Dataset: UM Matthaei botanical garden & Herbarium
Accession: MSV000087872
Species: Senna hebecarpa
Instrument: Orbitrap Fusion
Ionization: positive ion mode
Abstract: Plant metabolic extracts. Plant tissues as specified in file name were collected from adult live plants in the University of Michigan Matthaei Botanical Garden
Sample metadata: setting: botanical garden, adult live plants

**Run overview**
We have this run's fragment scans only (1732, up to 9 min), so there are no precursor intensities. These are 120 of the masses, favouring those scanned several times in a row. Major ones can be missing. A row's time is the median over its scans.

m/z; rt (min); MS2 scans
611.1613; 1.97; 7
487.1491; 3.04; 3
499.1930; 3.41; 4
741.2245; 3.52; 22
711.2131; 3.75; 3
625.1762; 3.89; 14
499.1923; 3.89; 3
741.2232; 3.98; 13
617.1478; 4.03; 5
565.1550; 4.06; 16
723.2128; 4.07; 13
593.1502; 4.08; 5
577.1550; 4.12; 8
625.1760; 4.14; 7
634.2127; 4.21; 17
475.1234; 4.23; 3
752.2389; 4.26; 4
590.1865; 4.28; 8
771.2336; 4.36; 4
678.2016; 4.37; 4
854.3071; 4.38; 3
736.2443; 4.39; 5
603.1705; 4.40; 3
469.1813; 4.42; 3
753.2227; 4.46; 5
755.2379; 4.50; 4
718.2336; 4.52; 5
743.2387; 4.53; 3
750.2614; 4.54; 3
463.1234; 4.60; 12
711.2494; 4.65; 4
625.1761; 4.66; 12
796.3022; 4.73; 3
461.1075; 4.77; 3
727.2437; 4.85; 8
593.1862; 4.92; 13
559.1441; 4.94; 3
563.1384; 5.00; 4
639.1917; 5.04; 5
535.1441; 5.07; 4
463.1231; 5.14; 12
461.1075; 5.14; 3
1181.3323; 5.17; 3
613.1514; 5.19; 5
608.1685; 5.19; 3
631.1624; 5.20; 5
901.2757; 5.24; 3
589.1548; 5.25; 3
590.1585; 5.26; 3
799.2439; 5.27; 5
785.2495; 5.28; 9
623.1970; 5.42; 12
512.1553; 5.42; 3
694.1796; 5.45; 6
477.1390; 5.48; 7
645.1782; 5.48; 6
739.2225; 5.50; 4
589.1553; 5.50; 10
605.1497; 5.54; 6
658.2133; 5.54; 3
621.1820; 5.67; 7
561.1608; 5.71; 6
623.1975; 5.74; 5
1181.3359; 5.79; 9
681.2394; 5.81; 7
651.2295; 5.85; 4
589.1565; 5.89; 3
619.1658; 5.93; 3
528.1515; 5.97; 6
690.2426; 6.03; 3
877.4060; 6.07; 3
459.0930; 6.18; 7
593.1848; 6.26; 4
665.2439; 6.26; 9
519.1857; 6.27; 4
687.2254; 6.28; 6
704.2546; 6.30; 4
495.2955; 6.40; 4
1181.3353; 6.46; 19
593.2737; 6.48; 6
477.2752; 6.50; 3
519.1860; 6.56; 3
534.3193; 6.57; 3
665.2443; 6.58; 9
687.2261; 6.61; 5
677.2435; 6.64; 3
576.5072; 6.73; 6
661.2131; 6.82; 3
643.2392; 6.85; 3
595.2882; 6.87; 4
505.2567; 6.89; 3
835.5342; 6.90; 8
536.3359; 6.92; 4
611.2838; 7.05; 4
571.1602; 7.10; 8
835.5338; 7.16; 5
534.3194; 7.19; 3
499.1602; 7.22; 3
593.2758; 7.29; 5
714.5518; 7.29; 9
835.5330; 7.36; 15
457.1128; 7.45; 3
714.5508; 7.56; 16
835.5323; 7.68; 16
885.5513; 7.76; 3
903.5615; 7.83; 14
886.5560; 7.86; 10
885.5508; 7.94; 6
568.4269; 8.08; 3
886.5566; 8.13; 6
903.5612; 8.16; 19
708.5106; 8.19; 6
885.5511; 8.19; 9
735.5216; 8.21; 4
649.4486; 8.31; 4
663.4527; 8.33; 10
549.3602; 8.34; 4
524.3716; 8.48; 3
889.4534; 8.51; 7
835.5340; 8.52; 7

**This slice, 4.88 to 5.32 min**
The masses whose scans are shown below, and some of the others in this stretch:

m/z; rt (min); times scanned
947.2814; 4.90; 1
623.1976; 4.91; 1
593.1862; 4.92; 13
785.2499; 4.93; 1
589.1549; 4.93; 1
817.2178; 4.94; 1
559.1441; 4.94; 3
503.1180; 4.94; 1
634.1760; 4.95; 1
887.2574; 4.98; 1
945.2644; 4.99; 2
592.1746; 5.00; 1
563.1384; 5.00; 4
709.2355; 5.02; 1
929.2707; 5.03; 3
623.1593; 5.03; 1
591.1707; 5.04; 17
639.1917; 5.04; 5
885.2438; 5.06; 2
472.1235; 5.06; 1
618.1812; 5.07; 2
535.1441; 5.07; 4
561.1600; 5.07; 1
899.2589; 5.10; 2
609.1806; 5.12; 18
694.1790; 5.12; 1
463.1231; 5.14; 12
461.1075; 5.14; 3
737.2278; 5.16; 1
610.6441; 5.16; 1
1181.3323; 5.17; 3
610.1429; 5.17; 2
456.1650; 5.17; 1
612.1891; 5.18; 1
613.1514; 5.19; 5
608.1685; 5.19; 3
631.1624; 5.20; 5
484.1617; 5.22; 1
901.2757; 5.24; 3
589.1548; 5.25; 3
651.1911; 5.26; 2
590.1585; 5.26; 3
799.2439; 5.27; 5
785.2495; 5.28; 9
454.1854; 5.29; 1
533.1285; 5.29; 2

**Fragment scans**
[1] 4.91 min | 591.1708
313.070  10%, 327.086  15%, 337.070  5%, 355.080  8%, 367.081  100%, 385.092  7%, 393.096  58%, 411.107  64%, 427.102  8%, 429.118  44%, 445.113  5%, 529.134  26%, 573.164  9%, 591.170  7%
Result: Ion formula C28H31O14+; adduct and structure open. Class: Flavonoids.

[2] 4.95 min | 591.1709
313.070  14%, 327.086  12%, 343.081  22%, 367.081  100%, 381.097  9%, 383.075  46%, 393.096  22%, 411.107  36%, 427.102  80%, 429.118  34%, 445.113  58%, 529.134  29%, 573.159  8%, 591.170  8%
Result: Peaks explained: 445.113 C22H21O10+, 429.118 C22H21O9+, 427.102 C22H19O9+, 411.107 C22H19O8+, 383.075 C20H15O8+, 367.081 C20H15O7+. Ion C28H31O14+, likely [M+H]+ of C28H30O14; structure open. Class: Flavonoids.

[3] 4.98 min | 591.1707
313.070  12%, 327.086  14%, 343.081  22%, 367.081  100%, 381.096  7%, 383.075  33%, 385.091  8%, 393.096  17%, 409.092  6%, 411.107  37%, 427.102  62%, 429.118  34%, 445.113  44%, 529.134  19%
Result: Fragment formulas: 445.113 C22H21O10+, 427.102 C22H19O9+, 367.081 C20H15O7+. Ion C28H31O14+, likely [M+H]+ of C28H30O14; structure open. Class: Flavonoids.

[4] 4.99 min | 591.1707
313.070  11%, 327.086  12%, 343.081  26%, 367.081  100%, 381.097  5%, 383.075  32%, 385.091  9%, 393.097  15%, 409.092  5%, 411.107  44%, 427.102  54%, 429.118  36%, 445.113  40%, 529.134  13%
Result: Ion C28H31O14+, likely [M+H]+ of C28H30O14; structure open. Class: Flavonoids.

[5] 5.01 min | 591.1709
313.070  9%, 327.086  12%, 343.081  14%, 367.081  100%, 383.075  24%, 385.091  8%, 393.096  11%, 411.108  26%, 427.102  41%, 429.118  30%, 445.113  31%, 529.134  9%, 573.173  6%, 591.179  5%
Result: Peaks explained: 445.113 C22H21O10+, 429.118 C22H21O9+, 427.102 C22H19O9+, 411.108 C22H19O8+, 383.075 C20H15O8+, 367.081 C20H15O7+. Ion C28H31O14+, likely [M+H]+ of C28H30O14; structure open. Class: Flavonoids.

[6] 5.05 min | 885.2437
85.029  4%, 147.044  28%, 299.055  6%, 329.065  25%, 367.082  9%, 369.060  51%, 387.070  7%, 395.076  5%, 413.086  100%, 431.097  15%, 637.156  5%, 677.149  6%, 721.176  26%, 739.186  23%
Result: Mass differences fit C6H10O4 to 739.186. Ion C42H45O21+, likely [M+H]+ of C42H44O21; structure open. Class: Flavonoids.

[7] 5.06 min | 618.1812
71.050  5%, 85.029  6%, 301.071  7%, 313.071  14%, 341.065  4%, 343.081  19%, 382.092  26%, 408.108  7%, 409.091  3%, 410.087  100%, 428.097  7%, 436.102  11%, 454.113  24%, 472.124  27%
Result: Mass differences fit C6H10O4 to 472.124. Fragments: 472.124 C23H22NO10+, 454.113 C23H20NO9+, 410.087 C21H16NO8+, 382.092 C20H16NO7+. Ion C29H32NO14+, likely [M+H]+ of C29H31NO14; structure open. Class: Flavonoids.

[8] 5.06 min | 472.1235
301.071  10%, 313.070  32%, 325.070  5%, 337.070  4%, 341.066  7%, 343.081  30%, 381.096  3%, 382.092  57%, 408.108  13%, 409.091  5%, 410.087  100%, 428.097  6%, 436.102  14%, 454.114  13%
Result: Fragment formulas: 454.114 C23H20NO9+, 436.102 C23H18NO8+, 410.087 C21H16NO8+, 382.092 C20H16NO7+, 343.081 C18H15O7+, 313.070 C17H13O6+. Ion formula C23H22NO10+; adduct and structure open.

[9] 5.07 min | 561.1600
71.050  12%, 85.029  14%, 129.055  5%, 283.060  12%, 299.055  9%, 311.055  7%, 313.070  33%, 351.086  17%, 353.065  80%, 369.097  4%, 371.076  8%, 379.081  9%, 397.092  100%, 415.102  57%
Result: Mass differences fit C6H10O4 to 415.102. Assigned product ions: 415.102 C21H19O9+, 397.092 C21H17O8+, 353.065 C19H13O7+, 351.086 C20H15O6+, 313.070 C17H13O6+, 85.029 C4H5O2+. [M+H]+ of C27H28O13; probably cassiaoccidentalin A, CC1OC(c2c(O)cc3oc(-c4ccc(O)cc4)cc(=O)c3c2O)C(OC2OC(C)C(O)C(O)C2O)C(=O)C1O or a near isomer. Class: Flavonoids.

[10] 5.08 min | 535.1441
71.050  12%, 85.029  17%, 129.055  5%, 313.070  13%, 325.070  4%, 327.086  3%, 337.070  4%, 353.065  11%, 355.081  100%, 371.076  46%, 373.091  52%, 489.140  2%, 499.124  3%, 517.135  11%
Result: Mass differences fit H2O to 517.135, C6H10O5 to 373.091, C6H12O6 to 355.081. Ion C25H27O13+, likely [M+H]+ of C25H26O13; structure open.

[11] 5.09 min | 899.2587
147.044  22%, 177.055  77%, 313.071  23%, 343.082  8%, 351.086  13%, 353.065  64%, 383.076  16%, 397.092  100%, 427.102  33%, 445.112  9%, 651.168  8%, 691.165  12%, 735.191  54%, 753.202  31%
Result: Mass differences fit C6H10O4 to 753.202. Ion formula probably C43H47O21+. This ion alone may not settle the call.

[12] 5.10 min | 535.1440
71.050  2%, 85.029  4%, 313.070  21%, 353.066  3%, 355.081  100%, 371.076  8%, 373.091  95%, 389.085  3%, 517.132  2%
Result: Mass differences fit C6H10O5 to 373.091, C6H12O6 to 355.081. Ion C25H27O13+, likely [M+H]+ of C25H26O13; structure open.

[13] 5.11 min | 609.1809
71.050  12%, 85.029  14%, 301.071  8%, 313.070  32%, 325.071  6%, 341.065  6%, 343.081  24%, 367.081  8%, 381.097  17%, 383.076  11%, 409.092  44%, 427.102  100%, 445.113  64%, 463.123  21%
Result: Mass differences fit C6H10O4 to 463.123. [M+H]+ of C28H32O15; a weak lead is COc1cc2oc(-c3ccc(O)c(O)c3)cc(=O)c2c(O)c1C1OC(CO)C(O)C(O)C1OC1OC(C)C(O)C(O)C1O or something close to it. Class: Flavonoids.

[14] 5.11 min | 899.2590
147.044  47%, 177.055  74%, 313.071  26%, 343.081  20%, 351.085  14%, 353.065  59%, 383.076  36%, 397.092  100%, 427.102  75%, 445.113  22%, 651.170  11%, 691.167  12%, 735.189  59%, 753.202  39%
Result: Mass differences fit C6H10O4 to 753.202. Ion formula probably C43H47O21+. This ion alone may not settle the call.

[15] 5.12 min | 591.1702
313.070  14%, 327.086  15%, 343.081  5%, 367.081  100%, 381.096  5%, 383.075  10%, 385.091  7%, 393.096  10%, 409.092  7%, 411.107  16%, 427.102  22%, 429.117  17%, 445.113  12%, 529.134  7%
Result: Assigned ions: 429.117 C22H21O9+, 427.102 C22H19O9+, 367.081 C20H15O7+. Ion formula C28H31O14+; adduct and structure open.

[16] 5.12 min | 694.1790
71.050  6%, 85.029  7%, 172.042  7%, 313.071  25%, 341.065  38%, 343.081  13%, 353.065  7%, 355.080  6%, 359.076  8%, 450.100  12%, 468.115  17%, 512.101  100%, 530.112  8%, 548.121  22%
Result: Mass differences fit C6H10O4 to 548.121. Ion C31H36NO15S+, likely [M+H]+ of C31H35NO15S; structure open.

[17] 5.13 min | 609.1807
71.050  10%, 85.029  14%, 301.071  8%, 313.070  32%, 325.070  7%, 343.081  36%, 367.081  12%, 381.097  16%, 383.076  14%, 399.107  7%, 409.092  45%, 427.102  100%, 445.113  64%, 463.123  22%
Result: Mass differences fit C6H10O4 to 463.123. [M+H]+ of C28H32O15; a weak lead is COc1cc2oc(-c3ccc(O)c(O)c3)cc(=O)c2c(O)c1C1OC(CO)C(O)C(O)C1OC1OC(C)C(O)C(O)C1O or something close to it. Class: Flavonoids.

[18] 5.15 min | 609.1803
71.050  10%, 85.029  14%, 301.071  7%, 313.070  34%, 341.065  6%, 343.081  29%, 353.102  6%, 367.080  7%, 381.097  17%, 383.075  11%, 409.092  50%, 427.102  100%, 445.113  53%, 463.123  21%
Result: Mass differences fit C6H10O4 to 463.123. Fragment formulas: 445.113 C22H21O10+, 427.102 C22H19O9+, 343.081 C18H15O7+, 313.070 C17H13O6+. [M+H]+ of C28H32O15; a weak lead is COc1cc2oc(-c3ccc(O)c(O)c3)cc(=O)c2c(O)c1C1OC(CO)C(O)C(O)C1OC1OC(C)C(O)C(O)C1O or something close to it. Class: Flavonoids.

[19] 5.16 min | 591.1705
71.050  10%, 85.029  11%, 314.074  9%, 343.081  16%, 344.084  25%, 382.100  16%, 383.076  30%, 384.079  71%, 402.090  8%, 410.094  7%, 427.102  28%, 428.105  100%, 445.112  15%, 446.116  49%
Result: Mass differences fit C6H10O4 to 445.112. Fragments: 427.102 C22H19O9+, 383.076 C20H15O8+, 343.081 C18H15O7+. Ion C28H31O14+, likely [M+H]+ of C28H30O14; structure open. Some main peaks are unassigned, so the spectrum may be mixed.

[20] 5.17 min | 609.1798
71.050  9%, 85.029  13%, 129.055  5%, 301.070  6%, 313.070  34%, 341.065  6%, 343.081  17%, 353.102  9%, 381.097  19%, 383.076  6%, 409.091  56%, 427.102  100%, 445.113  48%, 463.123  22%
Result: Mass differences fit C6H10O4 to 463.123. [M+H]+ of C28H32O15; a weak lead is COc1cc2oc(-c3ccc(O)c(O)c3)cc(=O)c2c(O)c1C1OC(CO)C(O)C(O)C1OC1OC(C)C(O)C(O)C1O or something close to it. Class: Flavonoids.

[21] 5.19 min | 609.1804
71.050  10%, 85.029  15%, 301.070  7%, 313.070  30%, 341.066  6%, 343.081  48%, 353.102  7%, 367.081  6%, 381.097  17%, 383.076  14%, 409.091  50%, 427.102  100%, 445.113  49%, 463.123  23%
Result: Mass differences fit C6H10O4 to 463.123. [M+H]+ of C28H32O15; a weak lead is COc1cc2oc(-c3ccc(O)c(O)c3)cc(=O)c2c(O)c1C1OC(CO)C(O)C(O)C1OC1OC(C)C(O)C(O)C1O or something close to it. Class: Flavonoids.

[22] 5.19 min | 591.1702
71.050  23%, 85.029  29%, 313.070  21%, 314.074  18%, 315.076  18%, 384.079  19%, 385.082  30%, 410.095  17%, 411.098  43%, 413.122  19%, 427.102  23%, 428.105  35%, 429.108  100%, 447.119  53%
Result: Ion formula C28H31O14+; adduct and structure open. A better scan would help confirm this. Some main peaks are unassigned, so the spectrum may be mixed.

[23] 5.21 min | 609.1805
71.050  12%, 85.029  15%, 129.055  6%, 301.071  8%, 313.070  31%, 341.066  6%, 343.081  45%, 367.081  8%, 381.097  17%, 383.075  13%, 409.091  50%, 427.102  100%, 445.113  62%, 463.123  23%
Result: Mass differences fit C6H10O4 to 463.123. [M+H]+ of C28H32O15; a weak lead is COc1cc2oc(-c3ccc(O)c(O)c3)cc(=O)c2c(O)c1C1OC(CO)C(O)C(O)C1OC1OC(C)C(O)C(O)C1O or something close to it. Class: Flavonoids.

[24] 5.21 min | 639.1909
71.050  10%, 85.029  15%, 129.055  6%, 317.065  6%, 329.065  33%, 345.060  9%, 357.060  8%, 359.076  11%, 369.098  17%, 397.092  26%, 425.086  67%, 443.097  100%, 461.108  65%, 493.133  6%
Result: [M+H]+ of C29H34O16; a weak lead is Demethoxycentaureidin 7-O-rutinoside, COc1cc(-c2cc(=O)c3c(O)c(OC)c(OC4OC(COC5OC(C)C(O)C(O)C5O)C(O)C(O)C4O)cc3o2)ccc1O or something close to it. Class: Flavonoids.

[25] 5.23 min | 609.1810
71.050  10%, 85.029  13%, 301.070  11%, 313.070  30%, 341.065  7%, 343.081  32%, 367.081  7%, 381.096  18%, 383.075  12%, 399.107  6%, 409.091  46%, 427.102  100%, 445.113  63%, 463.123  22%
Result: Mass differences fit C6H10O4 to 463.123. Fragment formulas: 445.113 C22H21O10+, 427.102 C22H19O9+. [M+H]+ of C28H32O15; a weak lead is COc1cc2oc(-c3ccc(O)c(O)c3)cc(=O)c2c(O)c1C1OC(CO)C(O)C(O)C1OC1OC(C)C(O)C(O)C1O or something close to it. Class: Flavonoids.

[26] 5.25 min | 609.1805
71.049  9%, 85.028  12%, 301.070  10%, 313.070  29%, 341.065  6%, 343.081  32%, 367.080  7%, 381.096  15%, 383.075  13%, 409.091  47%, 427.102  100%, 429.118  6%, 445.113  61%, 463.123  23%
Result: Mass differences fit C6H10O4 to 463.123. Assigned product ions: 445.113 C22H21O10+, 427.102 C22H19O9+, 343.081 C18H15O7+, 313.070 C17H13O6+. [M+H]+ of C28H32O15; a weak lead is COc1cc2oc(-c3ccc(O)c(O)c3)cc(=O)c2c(O)c1C1OC(CO)C(O)C(O)C1OC1OC(C)C(O)C(O)C1O or something close to it. Class: Flavonoids.

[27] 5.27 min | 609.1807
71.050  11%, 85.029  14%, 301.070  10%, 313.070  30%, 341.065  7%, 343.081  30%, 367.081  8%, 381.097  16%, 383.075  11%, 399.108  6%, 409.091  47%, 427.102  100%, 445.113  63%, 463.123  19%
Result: Mass differences fit C6H10O4 to 463.123. [M+H]+ of C28H32O15; a weak lead is COc1cc2oc(-c3ccc(O)c(O)c3)cc(=O)c2c(O)c1C1OC(CO)C(O)C(O)C1OC1OC(C)C(O)C(O)C1O or something close to it. Class: Flavonoids.

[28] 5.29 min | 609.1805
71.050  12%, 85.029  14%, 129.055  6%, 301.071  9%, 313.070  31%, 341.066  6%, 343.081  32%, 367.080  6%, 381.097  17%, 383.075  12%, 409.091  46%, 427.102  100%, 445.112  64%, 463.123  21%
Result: Mass differences fit C6H10O4 to 463.123. [M+H]+ of C28H32O15; a weak lead is COc1cc2oc(-c3ccc(O)c(O)c3)cc(=O)c2c(O)c1C1OC(CO)C(O)C(O)C1OC1OC(C)C(O)C(O)C1O or something close to it. Class: Flavonoids.

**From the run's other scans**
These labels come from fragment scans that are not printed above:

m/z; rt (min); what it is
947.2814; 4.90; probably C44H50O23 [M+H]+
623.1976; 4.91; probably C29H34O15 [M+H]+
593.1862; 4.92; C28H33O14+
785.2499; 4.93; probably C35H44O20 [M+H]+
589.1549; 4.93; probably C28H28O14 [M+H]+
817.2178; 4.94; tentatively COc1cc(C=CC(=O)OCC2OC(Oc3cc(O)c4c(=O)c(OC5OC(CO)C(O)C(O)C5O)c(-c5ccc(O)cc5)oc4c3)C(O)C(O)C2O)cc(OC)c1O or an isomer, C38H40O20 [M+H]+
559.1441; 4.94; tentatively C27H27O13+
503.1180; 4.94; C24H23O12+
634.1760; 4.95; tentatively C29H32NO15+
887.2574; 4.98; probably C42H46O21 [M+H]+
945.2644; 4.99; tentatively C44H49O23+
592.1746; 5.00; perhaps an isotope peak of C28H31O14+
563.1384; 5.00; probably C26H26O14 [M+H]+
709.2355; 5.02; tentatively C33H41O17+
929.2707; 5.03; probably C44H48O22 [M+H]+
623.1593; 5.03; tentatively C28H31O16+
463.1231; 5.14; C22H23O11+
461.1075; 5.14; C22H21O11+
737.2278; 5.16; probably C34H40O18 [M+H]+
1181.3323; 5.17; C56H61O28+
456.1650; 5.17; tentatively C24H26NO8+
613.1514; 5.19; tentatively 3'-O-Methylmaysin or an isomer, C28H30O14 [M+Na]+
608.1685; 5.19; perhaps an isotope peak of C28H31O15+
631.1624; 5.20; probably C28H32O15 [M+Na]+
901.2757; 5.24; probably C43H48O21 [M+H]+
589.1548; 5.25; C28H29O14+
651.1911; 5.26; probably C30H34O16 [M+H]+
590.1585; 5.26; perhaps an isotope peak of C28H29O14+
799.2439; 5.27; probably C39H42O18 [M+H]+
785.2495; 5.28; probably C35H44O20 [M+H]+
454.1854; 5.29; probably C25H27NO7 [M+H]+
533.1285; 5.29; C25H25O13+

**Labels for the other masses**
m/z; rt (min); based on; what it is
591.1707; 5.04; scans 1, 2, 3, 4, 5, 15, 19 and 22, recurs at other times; probably C28H30O14 [M+H]+ (perhaps background, or a peak's tail)
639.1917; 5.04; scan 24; tentatively Demethoxycentaureidin 7-O-rutinoside or an isomer, C29H34O16 [M+H]+
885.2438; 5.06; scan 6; probably C42H44O21 [M+H]+
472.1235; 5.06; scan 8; C23H22NO10+
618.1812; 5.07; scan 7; probably C29H31NO14 [M+H]+
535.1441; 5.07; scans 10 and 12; probably C25H26O13 [M+H]+
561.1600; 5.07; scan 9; likely cassiaoccidentalin A or an isomer, C27H28O13 [M+H]+
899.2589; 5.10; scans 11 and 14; tentatively C43H47O21+
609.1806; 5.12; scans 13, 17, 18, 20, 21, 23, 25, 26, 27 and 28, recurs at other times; tentatively COc1cc2oc(-c3ccc(O)c(O)c3)cc(=O)c2c(O)c1C1OC(CO)C(O)C(O)C1OC1OC(C)C(O)C(O)C1O or an isomer, C28H32O15 [M+H]+ (perhaps background, or a peak's tail)
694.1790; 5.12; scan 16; probably C31H35NO15S [M+H]+
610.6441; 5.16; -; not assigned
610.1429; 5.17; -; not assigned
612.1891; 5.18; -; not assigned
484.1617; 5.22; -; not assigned